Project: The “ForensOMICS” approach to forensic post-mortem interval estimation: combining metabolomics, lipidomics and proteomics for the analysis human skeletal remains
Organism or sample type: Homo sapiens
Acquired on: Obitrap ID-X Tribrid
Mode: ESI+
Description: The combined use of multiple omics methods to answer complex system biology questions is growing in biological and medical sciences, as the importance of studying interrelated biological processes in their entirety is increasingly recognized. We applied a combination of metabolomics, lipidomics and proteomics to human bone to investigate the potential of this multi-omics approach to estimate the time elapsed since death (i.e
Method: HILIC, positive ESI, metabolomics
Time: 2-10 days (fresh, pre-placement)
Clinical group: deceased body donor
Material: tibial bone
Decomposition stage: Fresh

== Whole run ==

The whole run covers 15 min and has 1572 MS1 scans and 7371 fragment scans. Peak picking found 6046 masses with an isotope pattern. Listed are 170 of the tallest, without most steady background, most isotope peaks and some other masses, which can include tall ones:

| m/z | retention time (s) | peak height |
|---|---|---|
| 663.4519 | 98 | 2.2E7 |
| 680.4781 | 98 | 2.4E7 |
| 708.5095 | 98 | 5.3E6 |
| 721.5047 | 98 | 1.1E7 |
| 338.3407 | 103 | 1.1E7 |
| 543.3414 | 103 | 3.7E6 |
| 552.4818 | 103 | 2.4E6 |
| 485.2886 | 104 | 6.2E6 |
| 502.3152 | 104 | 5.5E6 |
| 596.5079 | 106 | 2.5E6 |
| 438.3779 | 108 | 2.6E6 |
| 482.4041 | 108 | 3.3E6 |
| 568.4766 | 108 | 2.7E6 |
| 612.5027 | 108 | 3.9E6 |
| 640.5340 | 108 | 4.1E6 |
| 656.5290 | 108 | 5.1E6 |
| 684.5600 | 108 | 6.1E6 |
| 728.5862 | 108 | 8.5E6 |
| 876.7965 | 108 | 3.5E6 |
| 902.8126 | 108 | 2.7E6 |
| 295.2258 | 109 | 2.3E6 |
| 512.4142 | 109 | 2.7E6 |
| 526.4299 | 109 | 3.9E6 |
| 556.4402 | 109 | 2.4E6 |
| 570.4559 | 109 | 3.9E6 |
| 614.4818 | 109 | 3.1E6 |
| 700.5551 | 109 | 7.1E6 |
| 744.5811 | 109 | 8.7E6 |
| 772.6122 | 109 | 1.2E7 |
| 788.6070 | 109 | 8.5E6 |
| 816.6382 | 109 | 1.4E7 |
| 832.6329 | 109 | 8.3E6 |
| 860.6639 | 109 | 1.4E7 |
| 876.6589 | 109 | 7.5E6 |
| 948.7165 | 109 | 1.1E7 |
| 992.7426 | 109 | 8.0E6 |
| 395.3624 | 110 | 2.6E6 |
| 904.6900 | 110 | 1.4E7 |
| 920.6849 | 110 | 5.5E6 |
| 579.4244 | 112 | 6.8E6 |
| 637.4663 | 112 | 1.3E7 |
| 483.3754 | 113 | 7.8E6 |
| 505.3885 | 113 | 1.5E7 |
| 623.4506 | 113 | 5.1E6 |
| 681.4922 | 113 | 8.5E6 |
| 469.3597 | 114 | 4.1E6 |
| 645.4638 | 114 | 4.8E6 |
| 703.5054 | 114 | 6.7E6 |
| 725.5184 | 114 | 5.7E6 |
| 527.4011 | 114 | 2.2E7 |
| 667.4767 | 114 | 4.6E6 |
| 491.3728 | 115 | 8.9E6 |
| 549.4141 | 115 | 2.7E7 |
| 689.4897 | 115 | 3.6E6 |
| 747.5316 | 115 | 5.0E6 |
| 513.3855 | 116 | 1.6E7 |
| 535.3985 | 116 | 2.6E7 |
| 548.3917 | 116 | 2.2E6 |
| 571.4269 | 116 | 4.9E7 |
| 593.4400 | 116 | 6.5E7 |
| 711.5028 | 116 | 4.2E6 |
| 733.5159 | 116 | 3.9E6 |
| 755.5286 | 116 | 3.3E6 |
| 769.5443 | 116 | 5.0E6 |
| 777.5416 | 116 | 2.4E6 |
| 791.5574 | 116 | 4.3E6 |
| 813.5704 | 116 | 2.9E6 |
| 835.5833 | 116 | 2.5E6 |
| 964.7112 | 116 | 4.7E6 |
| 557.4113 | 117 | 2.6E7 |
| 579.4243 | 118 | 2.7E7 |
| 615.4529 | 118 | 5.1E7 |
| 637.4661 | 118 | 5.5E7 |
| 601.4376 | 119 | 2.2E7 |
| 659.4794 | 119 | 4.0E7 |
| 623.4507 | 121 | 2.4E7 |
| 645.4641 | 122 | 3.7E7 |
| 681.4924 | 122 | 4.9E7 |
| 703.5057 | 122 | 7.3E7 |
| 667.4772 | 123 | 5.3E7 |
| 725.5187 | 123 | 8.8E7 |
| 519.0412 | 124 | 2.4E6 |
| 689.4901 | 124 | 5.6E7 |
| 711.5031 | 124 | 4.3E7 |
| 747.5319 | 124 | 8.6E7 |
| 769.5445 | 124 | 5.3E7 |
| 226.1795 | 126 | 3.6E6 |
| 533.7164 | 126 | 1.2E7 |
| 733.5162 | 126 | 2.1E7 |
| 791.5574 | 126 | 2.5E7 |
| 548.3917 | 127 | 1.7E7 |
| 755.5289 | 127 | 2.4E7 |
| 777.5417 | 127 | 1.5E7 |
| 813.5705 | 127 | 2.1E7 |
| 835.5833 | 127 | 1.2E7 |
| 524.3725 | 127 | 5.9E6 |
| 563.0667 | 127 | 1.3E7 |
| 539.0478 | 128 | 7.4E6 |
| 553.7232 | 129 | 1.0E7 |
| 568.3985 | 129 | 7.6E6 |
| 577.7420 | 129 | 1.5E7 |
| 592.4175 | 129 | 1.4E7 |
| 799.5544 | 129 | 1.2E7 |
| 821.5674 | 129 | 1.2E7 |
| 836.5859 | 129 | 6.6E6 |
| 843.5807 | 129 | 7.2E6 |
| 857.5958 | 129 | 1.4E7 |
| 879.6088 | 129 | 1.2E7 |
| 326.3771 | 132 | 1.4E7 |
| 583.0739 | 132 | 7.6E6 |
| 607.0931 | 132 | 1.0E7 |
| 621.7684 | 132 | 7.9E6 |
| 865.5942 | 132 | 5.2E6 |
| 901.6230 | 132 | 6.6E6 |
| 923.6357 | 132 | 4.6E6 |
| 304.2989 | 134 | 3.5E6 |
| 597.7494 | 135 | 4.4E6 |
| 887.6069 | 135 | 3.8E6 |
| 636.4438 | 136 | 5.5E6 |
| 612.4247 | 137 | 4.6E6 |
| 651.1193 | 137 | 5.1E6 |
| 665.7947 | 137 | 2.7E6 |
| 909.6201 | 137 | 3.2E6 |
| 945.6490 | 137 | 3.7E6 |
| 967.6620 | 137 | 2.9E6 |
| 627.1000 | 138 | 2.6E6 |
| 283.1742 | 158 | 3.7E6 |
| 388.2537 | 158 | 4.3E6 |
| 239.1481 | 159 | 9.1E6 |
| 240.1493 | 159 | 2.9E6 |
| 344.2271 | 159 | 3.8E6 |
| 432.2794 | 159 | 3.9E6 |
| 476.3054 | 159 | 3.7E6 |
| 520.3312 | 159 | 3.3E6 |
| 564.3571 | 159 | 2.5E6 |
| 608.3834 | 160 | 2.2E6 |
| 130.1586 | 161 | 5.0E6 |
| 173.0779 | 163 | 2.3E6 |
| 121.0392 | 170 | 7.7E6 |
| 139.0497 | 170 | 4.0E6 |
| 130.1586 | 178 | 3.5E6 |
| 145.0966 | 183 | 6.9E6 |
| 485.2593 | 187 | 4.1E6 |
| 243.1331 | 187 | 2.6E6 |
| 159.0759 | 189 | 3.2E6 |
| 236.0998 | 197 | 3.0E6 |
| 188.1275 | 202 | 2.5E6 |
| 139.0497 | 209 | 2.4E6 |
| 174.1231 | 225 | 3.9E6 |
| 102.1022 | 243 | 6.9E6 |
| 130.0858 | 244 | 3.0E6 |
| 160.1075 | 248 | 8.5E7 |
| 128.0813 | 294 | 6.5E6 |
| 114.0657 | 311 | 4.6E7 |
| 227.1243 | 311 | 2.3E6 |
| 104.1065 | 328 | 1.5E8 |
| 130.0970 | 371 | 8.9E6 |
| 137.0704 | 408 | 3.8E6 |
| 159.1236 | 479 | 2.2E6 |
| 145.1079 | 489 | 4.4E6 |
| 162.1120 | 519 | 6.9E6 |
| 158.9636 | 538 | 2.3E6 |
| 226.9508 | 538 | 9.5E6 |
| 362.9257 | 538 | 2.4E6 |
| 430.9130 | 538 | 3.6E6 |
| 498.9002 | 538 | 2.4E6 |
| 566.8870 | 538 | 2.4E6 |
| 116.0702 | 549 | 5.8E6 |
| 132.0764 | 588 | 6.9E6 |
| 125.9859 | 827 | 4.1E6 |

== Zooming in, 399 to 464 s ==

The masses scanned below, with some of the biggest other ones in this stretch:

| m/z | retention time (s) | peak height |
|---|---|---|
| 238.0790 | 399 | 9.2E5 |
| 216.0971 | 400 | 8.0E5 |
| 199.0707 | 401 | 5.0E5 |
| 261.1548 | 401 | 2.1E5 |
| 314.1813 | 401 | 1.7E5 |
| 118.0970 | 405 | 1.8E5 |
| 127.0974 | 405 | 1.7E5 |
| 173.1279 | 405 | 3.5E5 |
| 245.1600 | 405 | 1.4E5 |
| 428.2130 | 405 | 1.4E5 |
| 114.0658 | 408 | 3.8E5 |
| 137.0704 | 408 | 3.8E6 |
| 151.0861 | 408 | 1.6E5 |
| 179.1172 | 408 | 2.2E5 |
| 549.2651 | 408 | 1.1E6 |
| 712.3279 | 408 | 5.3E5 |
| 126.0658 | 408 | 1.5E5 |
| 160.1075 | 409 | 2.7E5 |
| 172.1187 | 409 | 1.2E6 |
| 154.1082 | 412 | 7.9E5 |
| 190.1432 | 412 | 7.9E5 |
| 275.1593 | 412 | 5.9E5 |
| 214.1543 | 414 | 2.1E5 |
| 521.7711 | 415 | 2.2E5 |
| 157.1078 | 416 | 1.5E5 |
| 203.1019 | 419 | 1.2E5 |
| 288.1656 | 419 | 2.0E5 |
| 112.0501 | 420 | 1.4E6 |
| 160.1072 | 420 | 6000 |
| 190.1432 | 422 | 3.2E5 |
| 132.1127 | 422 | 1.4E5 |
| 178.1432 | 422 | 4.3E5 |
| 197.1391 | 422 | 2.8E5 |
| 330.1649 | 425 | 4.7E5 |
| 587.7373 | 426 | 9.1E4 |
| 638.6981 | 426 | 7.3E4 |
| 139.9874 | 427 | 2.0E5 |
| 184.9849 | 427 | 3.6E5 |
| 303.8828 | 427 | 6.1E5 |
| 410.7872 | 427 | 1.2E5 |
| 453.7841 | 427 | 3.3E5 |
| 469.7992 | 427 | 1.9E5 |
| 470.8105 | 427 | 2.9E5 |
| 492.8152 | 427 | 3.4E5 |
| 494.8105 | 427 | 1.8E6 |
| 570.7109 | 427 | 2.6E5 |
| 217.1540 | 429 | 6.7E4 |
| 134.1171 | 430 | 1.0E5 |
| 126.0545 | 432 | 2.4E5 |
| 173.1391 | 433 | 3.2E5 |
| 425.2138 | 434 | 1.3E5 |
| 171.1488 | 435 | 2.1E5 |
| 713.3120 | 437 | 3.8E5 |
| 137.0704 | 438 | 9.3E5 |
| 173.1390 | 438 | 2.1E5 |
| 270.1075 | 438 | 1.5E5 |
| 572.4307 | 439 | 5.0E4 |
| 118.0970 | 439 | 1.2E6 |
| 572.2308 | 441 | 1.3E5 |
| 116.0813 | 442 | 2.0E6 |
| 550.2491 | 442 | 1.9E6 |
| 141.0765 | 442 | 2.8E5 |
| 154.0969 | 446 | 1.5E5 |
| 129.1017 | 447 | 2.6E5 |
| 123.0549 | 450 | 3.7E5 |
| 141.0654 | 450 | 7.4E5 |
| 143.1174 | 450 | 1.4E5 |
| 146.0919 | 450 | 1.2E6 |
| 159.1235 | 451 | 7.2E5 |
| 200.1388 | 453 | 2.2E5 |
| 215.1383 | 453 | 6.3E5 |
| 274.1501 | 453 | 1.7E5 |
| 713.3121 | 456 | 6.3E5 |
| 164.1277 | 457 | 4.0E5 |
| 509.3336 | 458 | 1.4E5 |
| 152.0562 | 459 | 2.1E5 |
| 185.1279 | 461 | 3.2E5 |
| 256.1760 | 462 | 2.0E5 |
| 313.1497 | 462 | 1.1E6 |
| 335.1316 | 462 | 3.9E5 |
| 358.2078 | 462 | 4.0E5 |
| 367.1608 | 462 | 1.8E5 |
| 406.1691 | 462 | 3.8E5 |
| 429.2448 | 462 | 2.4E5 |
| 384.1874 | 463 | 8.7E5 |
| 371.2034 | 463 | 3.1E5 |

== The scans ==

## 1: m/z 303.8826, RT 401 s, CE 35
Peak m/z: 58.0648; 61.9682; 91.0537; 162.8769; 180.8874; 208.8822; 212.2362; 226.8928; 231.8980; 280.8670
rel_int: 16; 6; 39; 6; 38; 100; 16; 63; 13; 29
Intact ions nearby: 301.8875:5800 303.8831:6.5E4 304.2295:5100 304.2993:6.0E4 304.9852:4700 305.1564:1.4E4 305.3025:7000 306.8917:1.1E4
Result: Likely inorganic or metal-containing ion. The spectrum may be mixed.

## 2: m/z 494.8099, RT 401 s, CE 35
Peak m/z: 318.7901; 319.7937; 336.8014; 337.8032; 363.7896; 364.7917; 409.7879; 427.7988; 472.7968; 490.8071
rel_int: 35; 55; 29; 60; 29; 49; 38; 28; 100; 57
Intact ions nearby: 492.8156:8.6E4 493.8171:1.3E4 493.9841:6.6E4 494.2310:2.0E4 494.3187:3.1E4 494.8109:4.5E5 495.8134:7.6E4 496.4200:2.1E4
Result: Likely inorganic or metal-containing ion.

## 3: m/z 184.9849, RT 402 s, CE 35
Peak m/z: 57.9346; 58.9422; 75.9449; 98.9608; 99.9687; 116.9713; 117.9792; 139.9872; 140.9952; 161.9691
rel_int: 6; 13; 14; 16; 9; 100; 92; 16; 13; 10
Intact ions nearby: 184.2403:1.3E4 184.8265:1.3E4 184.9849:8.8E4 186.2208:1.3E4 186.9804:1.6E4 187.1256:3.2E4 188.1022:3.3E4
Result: Likely inorganic or metal-containing ion.

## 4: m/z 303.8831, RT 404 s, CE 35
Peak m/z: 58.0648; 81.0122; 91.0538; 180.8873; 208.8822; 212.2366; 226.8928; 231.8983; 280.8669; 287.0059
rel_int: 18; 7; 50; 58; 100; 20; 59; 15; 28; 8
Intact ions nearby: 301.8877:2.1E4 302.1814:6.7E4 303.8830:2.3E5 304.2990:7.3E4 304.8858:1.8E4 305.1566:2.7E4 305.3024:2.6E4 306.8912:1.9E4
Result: Likely inorganic or metal-containing ion.

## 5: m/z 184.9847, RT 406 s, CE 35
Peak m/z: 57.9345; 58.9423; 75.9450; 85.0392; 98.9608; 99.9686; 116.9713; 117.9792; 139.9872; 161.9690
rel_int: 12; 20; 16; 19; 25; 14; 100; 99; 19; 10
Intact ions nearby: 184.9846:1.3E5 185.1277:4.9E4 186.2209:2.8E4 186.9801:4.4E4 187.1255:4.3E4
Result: Likely inorganic or metal-containing ion.

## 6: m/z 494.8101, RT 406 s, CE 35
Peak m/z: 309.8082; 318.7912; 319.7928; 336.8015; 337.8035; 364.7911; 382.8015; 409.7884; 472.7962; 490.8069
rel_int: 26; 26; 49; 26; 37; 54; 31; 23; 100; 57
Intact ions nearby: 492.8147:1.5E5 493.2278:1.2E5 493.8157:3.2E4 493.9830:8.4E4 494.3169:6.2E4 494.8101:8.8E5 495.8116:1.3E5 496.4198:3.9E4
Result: Likely inorganic or metal-containing ion.

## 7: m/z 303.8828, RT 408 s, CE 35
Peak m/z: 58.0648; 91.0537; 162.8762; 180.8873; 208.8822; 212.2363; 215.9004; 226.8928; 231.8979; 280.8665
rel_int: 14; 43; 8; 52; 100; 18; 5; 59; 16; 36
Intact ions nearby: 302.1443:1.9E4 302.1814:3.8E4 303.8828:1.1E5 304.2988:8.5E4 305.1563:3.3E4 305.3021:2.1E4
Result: Likely inorganic or metal-containing ion.

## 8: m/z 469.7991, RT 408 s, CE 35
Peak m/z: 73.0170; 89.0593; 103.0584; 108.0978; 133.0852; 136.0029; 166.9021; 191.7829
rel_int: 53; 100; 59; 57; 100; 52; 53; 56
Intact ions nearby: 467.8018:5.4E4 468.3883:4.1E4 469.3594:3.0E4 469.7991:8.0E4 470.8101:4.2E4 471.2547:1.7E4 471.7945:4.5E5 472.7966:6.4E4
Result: Likely inorganic or metal-containing ion. A better scan would help confirm this.

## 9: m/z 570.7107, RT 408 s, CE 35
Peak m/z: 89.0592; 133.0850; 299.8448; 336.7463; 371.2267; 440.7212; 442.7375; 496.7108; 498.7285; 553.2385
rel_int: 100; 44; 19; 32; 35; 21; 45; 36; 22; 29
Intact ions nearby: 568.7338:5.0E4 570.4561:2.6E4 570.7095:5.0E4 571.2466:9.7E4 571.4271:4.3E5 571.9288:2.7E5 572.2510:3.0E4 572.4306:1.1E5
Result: Likely inorganic or metal-containing ion. A better scan would help confirm this. The spectrum may be mixed.

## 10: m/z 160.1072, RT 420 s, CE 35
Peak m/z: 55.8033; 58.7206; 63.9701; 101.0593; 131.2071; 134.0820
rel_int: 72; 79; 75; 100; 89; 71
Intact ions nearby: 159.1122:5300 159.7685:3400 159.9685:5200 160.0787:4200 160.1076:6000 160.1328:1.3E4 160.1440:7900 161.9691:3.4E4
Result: Ion formula C6H14N3O2+; adduct and structure open. A better scan would help confirm this. Much of the strong signal is not assigned to this ion. The spectrum may be mixed.

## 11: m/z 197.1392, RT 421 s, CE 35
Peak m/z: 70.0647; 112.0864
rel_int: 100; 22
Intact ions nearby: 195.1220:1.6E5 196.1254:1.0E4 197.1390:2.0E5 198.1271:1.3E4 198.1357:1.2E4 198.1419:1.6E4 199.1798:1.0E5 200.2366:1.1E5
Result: Fragments: 112.0864 C5H10N3+, 70.0647 C4H8N+. Likely formula C9H16N4O ([M+H]+, ion C9H17N4O+).

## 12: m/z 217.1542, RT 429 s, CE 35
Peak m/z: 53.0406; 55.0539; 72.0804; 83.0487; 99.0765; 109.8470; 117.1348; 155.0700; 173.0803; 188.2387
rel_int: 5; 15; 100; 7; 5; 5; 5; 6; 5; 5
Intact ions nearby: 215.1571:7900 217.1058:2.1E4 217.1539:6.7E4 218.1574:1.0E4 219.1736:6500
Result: Likely formula C10H20N2O3 ([M+H]+, ion C10H21N2O3+). A better scan would help confirm this.
Chance of each structure for C10H20N2O3 [M+H]+: Valylvaline, CC(C)C(N)C(=O)NC(C(=O)O)C(C)C: 0.19 | other: 0.81

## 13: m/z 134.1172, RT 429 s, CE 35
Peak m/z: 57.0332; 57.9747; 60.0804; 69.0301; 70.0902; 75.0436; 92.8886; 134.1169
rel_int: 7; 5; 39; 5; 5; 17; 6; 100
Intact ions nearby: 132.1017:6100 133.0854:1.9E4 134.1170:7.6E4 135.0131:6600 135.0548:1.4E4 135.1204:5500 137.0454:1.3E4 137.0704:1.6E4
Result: Neutral losses: C3H9N to 75.0436. Likely formula C6H16NO2 ([M]+, ion C6H16NO2+).
Chance of each structure for C6H16NO2 [M]+: 2,3-dihydroxypropyl(trimethyl)azanium, C[N+](C)(C)CC(O)CO: 0.46 | other: 0.54

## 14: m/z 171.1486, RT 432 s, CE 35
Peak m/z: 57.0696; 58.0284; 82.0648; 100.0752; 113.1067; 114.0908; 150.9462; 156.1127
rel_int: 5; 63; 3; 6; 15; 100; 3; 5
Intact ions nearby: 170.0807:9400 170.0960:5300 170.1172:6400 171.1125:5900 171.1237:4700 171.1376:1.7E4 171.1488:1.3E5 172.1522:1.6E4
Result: Likely formula C9H18N2O ([M+H]+, ion C9H19N2O+).

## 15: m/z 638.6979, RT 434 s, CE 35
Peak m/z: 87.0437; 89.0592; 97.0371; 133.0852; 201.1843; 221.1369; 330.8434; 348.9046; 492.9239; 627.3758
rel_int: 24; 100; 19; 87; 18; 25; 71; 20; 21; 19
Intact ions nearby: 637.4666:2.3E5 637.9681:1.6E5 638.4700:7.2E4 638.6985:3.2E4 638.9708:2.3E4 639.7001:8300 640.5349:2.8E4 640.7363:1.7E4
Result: Formula: undetermined. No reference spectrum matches. The spectrum may be mixed.

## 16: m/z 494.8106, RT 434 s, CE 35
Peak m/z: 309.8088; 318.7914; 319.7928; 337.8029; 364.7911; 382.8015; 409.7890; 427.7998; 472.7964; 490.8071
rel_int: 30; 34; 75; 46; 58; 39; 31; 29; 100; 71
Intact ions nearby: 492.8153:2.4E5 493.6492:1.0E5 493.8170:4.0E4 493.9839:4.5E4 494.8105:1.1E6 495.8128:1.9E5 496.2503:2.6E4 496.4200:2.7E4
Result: Likely inorganic or metal-containing ion.

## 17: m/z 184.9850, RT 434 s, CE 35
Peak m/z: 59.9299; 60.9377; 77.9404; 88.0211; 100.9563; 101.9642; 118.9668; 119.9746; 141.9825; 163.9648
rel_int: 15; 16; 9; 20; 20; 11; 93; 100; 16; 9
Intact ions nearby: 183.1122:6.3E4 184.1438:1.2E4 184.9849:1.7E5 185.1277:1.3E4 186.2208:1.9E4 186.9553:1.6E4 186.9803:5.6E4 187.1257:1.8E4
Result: Likely inorganic or metal-containing ion.

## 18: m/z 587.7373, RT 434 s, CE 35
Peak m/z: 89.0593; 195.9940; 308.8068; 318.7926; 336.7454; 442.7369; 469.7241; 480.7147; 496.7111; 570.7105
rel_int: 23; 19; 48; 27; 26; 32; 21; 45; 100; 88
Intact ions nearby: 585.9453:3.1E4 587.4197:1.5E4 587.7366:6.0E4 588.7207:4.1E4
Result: Likely inorganic or metal-containing ion.

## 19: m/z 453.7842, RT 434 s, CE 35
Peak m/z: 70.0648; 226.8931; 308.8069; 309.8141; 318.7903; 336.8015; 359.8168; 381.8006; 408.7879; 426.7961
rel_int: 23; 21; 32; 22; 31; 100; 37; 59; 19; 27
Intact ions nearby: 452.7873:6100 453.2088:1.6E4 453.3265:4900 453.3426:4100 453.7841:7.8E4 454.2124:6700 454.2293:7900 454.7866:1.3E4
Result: Likely inorganic or metal-containing ion.

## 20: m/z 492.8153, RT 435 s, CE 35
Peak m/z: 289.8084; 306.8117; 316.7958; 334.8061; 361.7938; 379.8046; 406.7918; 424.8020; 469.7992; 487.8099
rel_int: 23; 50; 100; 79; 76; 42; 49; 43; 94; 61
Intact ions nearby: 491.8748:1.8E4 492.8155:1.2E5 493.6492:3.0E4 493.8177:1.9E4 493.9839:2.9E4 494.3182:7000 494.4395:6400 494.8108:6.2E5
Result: Likely inorganic or metal-containing ion.

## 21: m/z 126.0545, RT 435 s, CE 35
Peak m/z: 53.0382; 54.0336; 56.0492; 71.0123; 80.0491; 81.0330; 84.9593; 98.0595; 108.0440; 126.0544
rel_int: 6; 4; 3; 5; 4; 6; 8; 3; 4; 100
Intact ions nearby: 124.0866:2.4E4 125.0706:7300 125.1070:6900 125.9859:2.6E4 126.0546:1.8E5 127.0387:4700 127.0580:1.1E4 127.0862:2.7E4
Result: Neutral losses: H2O to 108.0440, CO to 98.0595, CH3NO to 81.0330, CH2O2 to 80.0491. Likely formula C6H7NO2 ([M+H]+, ion C6H8NO2+).
Chance of each structure for C6H7NO2 [M+H]+: 2-methyl-4H-1,4-oxazepin-5-one, CC1=CNC(=O)C=CO1: 0.05 | 5-hydroxy-2-methyl-3H-pyridin-4-one, CC1=NC=C(O)C(=O)C1: 0.04 | 5-hydroxy-6-methyl-3H-pyridin-4-one, CC1=C(O)C(=O)CC=N1: 0.03 | other: 0.88

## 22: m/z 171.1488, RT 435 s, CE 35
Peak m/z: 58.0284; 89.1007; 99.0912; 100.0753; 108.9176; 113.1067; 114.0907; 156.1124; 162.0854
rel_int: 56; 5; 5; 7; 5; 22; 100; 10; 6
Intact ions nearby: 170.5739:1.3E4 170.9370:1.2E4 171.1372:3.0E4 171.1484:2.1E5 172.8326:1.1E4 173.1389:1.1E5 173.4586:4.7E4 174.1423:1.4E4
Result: Fragments: 114.0907 C6H12NO+, 113.1067 C6H13N2+, 100.0753 C5H10NO+, 58.0284 C2H4NO+. Likely formula C9H18N2O ([M+H]+, ion C9H19N2O+).

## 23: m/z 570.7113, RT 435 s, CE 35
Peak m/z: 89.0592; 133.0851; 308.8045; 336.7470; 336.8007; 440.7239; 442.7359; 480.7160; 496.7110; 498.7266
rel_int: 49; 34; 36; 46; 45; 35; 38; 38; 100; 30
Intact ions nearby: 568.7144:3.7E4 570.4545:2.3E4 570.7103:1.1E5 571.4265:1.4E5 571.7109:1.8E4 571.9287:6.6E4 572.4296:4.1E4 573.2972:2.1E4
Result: Likely inorganic or metal-containing ion.

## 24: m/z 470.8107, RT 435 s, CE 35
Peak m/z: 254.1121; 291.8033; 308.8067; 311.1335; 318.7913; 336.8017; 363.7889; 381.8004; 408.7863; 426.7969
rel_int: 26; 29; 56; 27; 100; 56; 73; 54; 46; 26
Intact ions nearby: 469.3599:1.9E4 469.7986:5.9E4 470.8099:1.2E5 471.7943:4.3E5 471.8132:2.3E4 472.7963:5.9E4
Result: Likely inorganic or metal-containing ion.

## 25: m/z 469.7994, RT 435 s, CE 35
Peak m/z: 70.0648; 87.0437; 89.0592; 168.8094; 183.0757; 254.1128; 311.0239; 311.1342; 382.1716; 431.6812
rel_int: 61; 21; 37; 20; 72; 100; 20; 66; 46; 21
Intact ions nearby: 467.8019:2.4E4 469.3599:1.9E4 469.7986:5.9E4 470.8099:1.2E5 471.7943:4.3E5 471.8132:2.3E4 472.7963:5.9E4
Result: Likely inorganic or metal-containing ion. A better scan would help confirm this.

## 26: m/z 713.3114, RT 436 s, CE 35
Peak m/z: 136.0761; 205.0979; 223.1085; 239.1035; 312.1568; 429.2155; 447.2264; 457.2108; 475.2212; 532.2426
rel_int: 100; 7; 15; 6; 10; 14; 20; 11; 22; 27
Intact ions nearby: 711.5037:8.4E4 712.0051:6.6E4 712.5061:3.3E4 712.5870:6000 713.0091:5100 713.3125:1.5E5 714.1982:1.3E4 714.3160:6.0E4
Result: Formula: undetermined. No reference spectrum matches.

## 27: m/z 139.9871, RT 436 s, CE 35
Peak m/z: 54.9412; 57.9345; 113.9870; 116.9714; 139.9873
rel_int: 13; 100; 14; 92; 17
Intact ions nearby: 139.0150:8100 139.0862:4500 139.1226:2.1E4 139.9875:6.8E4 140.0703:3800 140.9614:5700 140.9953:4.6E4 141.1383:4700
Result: Likely inorganic or metal-containing ion. A better scan would help confirm this.

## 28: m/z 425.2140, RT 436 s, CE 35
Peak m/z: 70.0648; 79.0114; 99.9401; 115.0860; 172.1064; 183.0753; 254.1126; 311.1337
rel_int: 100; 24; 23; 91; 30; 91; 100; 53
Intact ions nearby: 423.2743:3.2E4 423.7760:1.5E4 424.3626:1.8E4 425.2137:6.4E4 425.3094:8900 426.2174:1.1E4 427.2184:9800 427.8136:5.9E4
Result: Likely formula C18H28N6O6 ([M+H]+, ion C18H29N6O6+).

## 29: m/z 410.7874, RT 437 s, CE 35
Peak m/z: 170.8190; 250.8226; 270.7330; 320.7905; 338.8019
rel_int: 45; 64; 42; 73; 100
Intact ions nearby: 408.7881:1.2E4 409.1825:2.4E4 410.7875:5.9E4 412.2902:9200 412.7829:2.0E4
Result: Likely inorganic or metal-containing ion.

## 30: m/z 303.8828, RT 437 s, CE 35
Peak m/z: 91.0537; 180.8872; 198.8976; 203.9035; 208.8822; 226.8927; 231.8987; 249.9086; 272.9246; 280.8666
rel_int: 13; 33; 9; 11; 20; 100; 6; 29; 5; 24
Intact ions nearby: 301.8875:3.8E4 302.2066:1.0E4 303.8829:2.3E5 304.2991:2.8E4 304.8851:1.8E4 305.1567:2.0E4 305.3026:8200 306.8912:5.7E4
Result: Likely inorganic or metal-containing ion.

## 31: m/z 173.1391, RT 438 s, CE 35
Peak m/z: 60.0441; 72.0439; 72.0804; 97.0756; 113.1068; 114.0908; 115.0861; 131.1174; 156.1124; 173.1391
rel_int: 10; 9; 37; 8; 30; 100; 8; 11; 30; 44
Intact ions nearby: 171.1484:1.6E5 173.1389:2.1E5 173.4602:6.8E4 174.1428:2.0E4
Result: Neutral losses: NH3 to 156.1124. [M+H]+ of C7H16N4O, probably Acetylagmatine, CC(=O)NCCCCNC(=N)N. Likely class: Carboxylic acids and derivatives.
Chance of each structure for C7H16N4O [M+H]+: Acetylagmatine, CC(=O)NCCCCNC(=N)N: 0.80 | other: 0.20

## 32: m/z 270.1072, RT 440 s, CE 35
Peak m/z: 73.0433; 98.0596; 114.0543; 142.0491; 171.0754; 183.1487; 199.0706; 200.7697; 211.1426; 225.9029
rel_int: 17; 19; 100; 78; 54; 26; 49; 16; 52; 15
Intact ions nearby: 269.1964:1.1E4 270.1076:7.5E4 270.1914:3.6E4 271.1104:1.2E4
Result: Ion formula probably C11H16N3O5+.

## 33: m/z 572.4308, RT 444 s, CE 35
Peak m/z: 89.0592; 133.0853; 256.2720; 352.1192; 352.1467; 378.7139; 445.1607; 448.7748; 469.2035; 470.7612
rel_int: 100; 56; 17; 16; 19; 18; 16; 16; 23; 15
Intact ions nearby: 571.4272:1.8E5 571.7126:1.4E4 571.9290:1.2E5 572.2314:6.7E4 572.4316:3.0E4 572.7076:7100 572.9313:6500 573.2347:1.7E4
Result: Formula: undetermined. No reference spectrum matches. The spectrum may be mixed.

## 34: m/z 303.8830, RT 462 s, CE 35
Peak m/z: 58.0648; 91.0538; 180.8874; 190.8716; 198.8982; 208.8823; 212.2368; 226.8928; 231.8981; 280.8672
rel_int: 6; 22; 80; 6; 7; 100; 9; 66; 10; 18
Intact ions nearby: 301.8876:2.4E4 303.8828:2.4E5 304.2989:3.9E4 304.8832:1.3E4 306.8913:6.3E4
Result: Likely inorganic or metal-containing ion.

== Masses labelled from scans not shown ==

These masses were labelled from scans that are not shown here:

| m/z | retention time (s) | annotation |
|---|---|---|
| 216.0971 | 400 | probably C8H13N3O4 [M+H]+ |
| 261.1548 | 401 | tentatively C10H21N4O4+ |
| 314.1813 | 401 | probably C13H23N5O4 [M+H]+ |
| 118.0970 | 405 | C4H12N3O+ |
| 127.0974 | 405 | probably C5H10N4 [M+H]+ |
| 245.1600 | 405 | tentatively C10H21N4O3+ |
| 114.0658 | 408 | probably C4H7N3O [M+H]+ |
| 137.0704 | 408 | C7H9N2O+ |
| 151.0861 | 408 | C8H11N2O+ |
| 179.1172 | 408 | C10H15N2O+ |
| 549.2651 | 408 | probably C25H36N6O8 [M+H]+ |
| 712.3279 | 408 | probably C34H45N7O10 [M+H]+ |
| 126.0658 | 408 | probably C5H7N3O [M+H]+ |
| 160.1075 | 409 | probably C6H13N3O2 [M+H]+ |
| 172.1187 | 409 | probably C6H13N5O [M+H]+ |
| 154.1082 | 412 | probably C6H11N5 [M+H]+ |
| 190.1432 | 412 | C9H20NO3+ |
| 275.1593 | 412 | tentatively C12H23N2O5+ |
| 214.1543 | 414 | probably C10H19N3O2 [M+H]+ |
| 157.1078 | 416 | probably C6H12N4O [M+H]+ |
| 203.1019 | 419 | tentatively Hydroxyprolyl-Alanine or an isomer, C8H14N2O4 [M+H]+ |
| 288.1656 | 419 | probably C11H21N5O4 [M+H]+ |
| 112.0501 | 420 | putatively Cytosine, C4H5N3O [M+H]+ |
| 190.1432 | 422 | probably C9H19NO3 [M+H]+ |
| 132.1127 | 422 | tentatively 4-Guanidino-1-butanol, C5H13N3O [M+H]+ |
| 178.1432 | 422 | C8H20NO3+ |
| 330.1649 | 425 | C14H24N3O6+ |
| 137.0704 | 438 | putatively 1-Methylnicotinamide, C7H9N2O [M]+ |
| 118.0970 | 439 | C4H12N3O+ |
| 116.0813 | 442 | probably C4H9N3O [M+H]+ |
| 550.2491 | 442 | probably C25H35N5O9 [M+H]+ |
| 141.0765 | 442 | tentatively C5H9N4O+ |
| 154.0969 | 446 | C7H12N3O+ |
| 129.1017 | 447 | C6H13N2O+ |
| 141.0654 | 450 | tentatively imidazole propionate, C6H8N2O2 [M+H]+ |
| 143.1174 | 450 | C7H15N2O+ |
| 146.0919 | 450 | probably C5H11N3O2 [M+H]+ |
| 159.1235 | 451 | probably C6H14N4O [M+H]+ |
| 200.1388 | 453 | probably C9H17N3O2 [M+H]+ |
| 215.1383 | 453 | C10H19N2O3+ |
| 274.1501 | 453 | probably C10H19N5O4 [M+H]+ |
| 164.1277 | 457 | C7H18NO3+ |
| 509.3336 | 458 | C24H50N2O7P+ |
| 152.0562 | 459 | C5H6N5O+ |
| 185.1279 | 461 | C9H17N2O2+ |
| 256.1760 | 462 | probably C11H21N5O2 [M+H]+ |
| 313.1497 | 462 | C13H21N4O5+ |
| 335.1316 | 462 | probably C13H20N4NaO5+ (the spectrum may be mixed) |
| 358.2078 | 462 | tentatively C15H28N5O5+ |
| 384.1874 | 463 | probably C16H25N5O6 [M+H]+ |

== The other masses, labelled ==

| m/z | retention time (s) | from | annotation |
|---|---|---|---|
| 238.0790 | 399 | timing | probably [M+Na]+ of the molecule that gives 216.0971 (C8H13N3O4) |
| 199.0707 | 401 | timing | probably [M+H-NH3]+ of the molecule that gives 216.0971 (C8H13N3O4) |
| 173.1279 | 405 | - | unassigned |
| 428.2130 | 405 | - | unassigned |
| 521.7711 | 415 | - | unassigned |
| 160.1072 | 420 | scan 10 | probably C6H14N3O2+ (the spectrum may be mixed) |
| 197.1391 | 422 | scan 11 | probably C9H16N4O [M+H]+ |
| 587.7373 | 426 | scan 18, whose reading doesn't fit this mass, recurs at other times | unassigned (perhaps background, or a peak's tail) |
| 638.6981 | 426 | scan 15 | unassigned |
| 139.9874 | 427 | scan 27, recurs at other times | probably an inorganic or metal-containing ion (perhaps background, or a peak's tail) |
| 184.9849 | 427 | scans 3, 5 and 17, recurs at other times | probably an inorganic or metal-containing ion (perhaps background, or a peak's tail) |
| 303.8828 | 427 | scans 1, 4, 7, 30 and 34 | probably an inorganic or metal-containing ion |
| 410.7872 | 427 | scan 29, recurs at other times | probably an inorganic or metal-containing ion (perhaps background, or a peak's tail) |
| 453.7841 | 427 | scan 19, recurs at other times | probably an inorganic or metal-containing ion (perhaps background, or a peak's tail) |
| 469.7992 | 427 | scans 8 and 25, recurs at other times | probably an inorganic or metal-containing ion (perhaps background, or a peak's tail) |
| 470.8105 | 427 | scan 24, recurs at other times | probably an inorganic or metal-containing ion (perhaps background, or a peak's tail) |
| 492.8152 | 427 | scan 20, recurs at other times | probably an inorganic or metal-containing ion (perhaps background, or a peak's tail) |
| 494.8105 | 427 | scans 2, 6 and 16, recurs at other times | probably an inorganic or metal-containing ion (perhaps background, or a peak's tail) |
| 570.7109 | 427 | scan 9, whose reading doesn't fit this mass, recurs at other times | unassigned (perhaps background, or a peak's tail) |
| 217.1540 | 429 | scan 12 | probably C10H20N2O3 [M+H]+ |
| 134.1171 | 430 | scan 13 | probably C6H16NO2 [M]+ |
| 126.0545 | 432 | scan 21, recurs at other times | probably C6H7NO2 [M+H]+ (perhaps background, or a peak's tail) |
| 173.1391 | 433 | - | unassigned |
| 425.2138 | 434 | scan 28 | probably C18H28N6O6 [M+H]+ |
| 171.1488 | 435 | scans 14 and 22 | probably C9H18N2O [M+H]+ |
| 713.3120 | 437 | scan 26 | unassigned |
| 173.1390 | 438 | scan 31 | likely Acetylagmatine, C7H16N4O [M+H]+ |
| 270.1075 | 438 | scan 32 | tentatively C11H16N3O5+ |
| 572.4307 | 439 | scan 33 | unassigned |
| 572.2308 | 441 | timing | probably [M+Na]+ of the molecule that gives 550.2491 (C25H35N5O9) |
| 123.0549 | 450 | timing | probably [M+H-H2O]+ of the molecule that gives 141.0654 (tentatively imidazole propionate) |
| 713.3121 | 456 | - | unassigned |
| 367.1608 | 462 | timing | probably [M+H-NH3]+ of the molecule that gives 384.1874 (C16H25N5O6) |
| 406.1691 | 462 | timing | probably [M+Na]+ of the molecule that gives 384.1874 (C16H25N5O6) |
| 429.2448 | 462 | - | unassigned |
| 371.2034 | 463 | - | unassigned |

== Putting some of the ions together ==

- At 400 s, 3 masses probably come from one molecule, C8H13N3O4: 216.0971 [M+H]+, 238.0790 [M+Na]+ and 199.0707 [M+H-NH3]+.
- At 442 s, 2 masses probably come from one molecule, C25H35N5O9: 550.2491 [M+H]+ and 572.2308 [M+Na]+.
- At 450 s, 2 masses probably come from one molecule, tentatively imidazole propionate (C6H8N2O2): 141.0654 [M+H]+ and 123.0549 [M+H-H2O]+.
- At 463 s, 3 masses probably come from one molecule, C16H25N5O6: 384.1874 [M+H]+, 406.1691 [M+Na]+ and 367.1608 [M+H-NH3]+.